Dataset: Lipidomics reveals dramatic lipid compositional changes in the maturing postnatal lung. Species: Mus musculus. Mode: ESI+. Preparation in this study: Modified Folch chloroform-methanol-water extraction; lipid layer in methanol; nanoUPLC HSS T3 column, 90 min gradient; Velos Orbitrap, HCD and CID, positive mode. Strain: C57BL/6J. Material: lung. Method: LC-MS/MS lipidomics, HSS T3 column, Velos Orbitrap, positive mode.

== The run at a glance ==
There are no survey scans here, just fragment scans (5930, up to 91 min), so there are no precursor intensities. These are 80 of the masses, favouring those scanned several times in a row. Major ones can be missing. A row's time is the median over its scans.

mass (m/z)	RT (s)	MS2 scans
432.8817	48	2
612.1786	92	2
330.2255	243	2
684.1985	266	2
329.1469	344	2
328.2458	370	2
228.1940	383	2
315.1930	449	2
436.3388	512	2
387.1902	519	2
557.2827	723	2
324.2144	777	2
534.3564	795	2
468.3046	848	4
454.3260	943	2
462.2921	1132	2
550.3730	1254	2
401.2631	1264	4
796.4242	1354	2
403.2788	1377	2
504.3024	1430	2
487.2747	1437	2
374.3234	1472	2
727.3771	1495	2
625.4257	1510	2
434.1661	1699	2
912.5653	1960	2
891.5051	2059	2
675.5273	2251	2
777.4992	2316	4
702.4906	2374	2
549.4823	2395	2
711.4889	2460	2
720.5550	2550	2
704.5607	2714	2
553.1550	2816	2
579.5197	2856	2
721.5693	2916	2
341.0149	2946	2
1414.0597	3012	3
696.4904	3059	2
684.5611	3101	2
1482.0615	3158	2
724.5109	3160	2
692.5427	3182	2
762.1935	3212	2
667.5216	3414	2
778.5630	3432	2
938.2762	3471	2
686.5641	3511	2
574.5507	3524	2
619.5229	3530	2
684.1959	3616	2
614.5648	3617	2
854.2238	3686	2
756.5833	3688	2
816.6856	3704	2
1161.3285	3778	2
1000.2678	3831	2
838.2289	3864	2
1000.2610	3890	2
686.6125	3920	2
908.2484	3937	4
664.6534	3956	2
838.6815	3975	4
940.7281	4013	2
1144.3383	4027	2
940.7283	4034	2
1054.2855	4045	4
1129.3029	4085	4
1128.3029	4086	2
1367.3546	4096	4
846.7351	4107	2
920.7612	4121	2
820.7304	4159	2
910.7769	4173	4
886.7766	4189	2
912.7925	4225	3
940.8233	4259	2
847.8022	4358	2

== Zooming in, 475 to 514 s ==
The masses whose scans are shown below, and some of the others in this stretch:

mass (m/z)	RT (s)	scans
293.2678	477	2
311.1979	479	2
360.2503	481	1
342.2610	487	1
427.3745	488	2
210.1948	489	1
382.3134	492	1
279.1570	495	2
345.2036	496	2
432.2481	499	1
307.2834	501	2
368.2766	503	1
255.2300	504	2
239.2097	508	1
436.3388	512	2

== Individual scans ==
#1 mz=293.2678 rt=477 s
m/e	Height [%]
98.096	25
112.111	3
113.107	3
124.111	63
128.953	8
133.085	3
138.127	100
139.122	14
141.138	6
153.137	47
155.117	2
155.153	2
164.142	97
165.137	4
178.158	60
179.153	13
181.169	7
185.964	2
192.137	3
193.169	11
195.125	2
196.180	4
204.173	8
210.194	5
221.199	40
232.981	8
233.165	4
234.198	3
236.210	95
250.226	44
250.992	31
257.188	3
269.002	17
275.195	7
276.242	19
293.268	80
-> Ion C17H33N4+, likely [M+H]+ of C17H32N4; structure open.
Annotated peaks: 293.268 precursor; 276.242 C17H30N3+; 250.226 C15H28N3+; 236.210 C14H26N3+; 221.199 C14H25N2+; 204.173 C14H22N+; 193.169 C12H21N2+; 181.169 C11H21N2+; 179.153 C11H19N2+; 178.158 C12H20N+; 165.137 C10H17N2+; 164.142 C11H18N+; 153.137 C9H17N2+; 141.138 C8H17N2+; 139.122 C8H15N2+; 138.127 C9H16N+; 124.111 C8H14N+; 98.096 C6H12N+

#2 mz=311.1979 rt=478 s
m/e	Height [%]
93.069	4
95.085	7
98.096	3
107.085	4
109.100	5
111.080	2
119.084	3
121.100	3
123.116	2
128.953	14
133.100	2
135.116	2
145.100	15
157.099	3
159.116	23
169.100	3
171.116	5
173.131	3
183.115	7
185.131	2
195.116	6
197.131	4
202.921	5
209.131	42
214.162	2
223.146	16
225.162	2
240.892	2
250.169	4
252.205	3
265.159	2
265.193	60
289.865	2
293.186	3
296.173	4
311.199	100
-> Ion formula C21H27O2+; adduct and structure open.
Annotated peaks: 311.199 precursor; 265.193 C20H25+; 223.146 C17H19+; 209.131 C16H17+; 197.131 C15H17+; 195.116 C15H15+; 183.115 C14H15+; 173.131 C13H17+; 171.116 C13H15+; 169.100 C13H13+; 159.116 C12H15+; 157.099 C12H13+; 145.100 C11H13+; 121.100 C9H13+; 119.084 C9H11+; 109.100 C8H13+; 107.085 C8H11+; 95.085 C7H11+; 93.069 C7H9+

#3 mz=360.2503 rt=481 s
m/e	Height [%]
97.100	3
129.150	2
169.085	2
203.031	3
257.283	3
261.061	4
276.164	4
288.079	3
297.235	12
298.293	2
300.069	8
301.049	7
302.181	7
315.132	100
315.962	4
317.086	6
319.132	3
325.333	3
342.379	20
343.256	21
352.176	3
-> Best ion formula, uncertain: C22H34NO3+. Much of the strong signal is not assigned to this ion.

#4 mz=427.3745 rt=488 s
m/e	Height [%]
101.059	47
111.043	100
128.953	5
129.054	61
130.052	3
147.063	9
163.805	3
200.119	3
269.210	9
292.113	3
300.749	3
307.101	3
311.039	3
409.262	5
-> Ion C26H51O4+, likely [M+H]+ of C26H50O4; structure open. Likely class: Fatty Acyls.
Annotated peaks: 269.210 C16H29O3+; 147.063 C6H11O4+; 129.054 C6H9O3+; 111.043 C6H7O2+; 101.059 C5H9O2+
Possible structures for C26H50O4 [M+H]+ (probability): bis(8-methylnonyl) hexanedioate, CC(C)CCCCCCCOC(=O)CCCCC(=O)OCCCCCCCC(C)C: 21%; didecyl hexanedioate, CCCCCCCCCCOC(=O)CCCCC(=O)OCCCCCCCCCC: 8%; bis(5-methyl-2-propan-2-ylhexyl) hexanedioate, CC(C)CCC(COC(=O)CCCCC(=O)OCC(CCC(C)C)C(C)C)C(C)C: 3%; something else: 68%

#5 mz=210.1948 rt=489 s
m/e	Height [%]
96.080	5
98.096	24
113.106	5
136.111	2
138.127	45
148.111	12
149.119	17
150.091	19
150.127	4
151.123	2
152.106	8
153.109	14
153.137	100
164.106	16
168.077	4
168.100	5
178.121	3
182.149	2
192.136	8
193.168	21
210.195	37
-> Ion C12H24N3+, likely [M+H]+ of C12H23N3; structure open.
Annotated peaks: 210.195 precursor; 193.168 C12H21N2+; 153.137 C9H17N2+; 150.127 C10H16N+; 149.119 C10H15N+•; 138.127 C9H16N+; 113.106 C6H13N2+; 98.096 C6H12N+; 96.080 C6H10N+

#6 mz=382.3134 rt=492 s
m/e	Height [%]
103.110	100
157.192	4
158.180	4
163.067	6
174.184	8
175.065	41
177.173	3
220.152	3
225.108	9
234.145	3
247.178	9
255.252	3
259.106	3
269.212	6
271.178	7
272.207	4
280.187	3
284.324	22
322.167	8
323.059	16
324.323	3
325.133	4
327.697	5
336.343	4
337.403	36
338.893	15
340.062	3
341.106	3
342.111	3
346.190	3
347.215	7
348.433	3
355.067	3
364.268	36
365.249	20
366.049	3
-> Fragments with one fitting formula: 174.184 C10H24NO+, 103.110 C6H15O+.

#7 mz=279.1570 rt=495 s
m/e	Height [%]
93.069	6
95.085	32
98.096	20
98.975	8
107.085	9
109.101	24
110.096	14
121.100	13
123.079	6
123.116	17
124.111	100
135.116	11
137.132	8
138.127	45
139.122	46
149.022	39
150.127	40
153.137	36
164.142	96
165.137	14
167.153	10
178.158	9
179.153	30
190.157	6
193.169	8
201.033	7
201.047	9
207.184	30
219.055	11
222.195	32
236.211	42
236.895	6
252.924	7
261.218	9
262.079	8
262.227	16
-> Best ion formula, uncertain: C16H23O4+.

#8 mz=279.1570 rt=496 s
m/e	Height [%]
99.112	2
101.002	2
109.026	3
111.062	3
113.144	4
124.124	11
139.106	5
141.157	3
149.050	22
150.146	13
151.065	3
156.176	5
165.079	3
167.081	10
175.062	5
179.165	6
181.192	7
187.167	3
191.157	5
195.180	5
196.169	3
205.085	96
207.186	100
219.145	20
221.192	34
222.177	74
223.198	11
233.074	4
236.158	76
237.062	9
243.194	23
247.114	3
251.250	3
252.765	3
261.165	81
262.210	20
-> Best ion formula, uncertain: C16H23O4+. A better scan would help confirm this. Much of the strong signal is not assigned to this ion.

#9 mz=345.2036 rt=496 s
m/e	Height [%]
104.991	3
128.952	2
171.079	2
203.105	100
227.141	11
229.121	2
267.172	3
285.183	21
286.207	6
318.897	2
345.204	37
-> Ion C21H29O4+, likely [M+H]+ of C21H28O4; structure open.
Annotated peaks: 345.204 precursor; 285.183 C19H25O2+; 227.141 C16H19O+; 203.105 C13H15O2+
Possible structures for C21H28O4 [M+H]+ (probability): Methyl 15-hydroxy-7-oxodehydroabietate, COC(=O)C1(C)CCCC2(C)c3ccc(C(C)(C)O)cc3C(=O)CC12: 38%; COC(=O)C1(C)CCCC2(C)c3cc(OC)c(C(C)=O)cc3CCC12: 27%; COC(=O)C1(C)CCCC2(C)c3cc(O)c(C(C)C)cc3C(=O)CC12: 5%; something else: 30%

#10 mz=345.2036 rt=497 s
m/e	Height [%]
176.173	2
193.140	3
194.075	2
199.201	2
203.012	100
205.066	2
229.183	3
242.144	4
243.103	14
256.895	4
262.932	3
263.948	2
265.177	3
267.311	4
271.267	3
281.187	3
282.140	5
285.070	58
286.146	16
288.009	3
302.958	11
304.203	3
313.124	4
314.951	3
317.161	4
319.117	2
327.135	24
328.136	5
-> Ion formula C21H29O4+; adduct and structure open. A better scan would help confirm this. Much of the strong signal is not assigned to this ion.

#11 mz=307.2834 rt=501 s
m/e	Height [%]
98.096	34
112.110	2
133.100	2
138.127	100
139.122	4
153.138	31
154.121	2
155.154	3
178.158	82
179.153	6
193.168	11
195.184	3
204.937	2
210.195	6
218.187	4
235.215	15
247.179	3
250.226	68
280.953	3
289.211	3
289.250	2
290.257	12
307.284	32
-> Ion C18H35N4+, likely [M+H]+ of C18H34N4; structure open.
Annotated peaks: 307.284 precursor; 290.257 C18H32N3+; 250.226 C15H28N3+; 235.215 C15H27N2+; 210.195 C12H24N3+; 193.168 C12H21N2+; 179.153 C11H19N2+; 178.158 C12H20N+; 153.138 C9H17N2+; 139.122 C8H15N2+; 138.127 C9H16N+; 98.096 C6H12N+
Possible structures for C18H34N4 [M+H]+ (probability): CC1(C)CC(=NN=C2CC(C)(C)NC(C)(C)C2)CC(C)(C)N1: 22%; CCC1CC(=NN=C2CC(C)(C)NC(C)(C)C2)CC(C)(C)N1: 9%; something else: 69%

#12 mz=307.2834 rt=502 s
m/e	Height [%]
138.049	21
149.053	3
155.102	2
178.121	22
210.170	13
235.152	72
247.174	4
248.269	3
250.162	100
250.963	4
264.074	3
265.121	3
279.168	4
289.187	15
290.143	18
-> Ion formula C18H35N4+; adduct and structure open. A better scan would help confirm this. Much of the strong signal is not assigned to this ion.

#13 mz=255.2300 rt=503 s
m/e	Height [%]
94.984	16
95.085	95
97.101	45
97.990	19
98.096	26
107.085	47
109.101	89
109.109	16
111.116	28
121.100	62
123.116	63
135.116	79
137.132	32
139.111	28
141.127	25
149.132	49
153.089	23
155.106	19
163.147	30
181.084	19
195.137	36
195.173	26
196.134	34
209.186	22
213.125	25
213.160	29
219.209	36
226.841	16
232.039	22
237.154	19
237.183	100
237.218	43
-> Ion formula C16H31O2+; adduct and structure open.
Annotated peaks: 219.209 C16H27+; 195.173 C13H23O+; 155.106 C9H15O2+; 141.127 C9H17O+; 139.111 C9H15O+; 137.132 C10H17+; 135.116 C10H15+; 123.116 C9H15+; 121.100 C9H13+; 111.116 C8H15+; 109.101 C8H13+; 107.085 C8H11+; 97.101 C7H13+; 95.085 C7H11+

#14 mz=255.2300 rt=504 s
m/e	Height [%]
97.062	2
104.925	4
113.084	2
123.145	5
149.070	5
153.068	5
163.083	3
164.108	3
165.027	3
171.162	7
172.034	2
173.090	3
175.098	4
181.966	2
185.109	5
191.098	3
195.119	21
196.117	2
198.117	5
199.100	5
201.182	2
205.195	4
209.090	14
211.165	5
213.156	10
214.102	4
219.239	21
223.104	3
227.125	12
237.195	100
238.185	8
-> Ion formula C16H31O2+; adduct and structure open. A better scan would help confirm this. Much of the strong signal is not assigned to this ion.

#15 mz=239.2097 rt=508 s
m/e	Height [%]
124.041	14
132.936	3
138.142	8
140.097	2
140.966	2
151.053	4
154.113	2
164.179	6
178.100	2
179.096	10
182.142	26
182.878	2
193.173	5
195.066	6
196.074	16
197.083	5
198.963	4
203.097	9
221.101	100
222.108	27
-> Ion formula C14H27N2O+; adduct and structure open. A better scan would help confirm this. Much of the strong signal is not assigned to this ion.

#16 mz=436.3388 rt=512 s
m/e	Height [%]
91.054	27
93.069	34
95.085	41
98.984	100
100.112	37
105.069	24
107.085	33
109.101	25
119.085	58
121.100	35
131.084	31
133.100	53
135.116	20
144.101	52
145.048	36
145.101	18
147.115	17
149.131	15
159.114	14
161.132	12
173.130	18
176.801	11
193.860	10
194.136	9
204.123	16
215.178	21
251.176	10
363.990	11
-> Best ion formula, uncertain: C26H46NO4+. This spectrum alone may not be enough to confirm it.
Annotated peaks: 215.178 C16H23+; 161.132 C12H17+; 149.131 C11H17+; 147.115 C11H15+; 145.101 C11H13+; 145.048 C6H9O4+; 135.116 C10H15+; 133.100 C10H13+; 131.084 C10H11+; 121.100 C9H13+; 119.085 C9H11+; 109.101 C8H13+; 107.085 C8H11+; 105.069 C8H9+; 95.085 C7H11+; 93.069 C7H9+; 91.054 C7H7+

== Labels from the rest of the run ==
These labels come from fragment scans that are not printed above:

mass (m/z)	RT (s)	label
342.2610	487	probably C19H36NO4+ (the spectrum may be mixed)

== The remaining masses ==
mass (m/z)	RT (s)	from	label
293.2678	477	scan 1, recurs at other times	probably C17H32N4 [M+H]+ (perhaps background, or a peak's tail)
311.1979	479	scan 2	C21H27O2+
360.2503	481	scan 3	tentatively C22H34NO3+ (the spectrum may be mixed)
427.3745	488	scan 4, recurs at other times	probably C26H50O4 [M+H]+ (perhaps background, or a peak's tail)
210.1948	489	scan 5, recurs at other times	probably C12H23N3 [M+H]+ (perhaps background, or a peak's tail)
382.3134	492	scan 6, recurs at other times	not assigned (perhaps background, or a peak's tail)
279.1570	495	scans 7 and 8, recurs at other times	tentatively C16H23O4+ (perhaps background, or a peak's tail)
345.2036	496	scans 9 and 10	probably C21H28O4 [M+H]+
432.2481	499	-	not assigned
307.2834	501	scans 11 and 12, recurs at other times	probably C18H34N4 [M+H]+ (perhaps background, or a peak's tail)
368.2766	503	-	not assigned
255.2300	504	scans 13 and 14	C16H31O2+
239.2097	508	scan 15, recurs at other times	probably C14H27N2O+ (the spectrum may be mixed) (perhaps background, or a peak's tail)
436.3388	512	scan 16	tentatively C26H46NO4+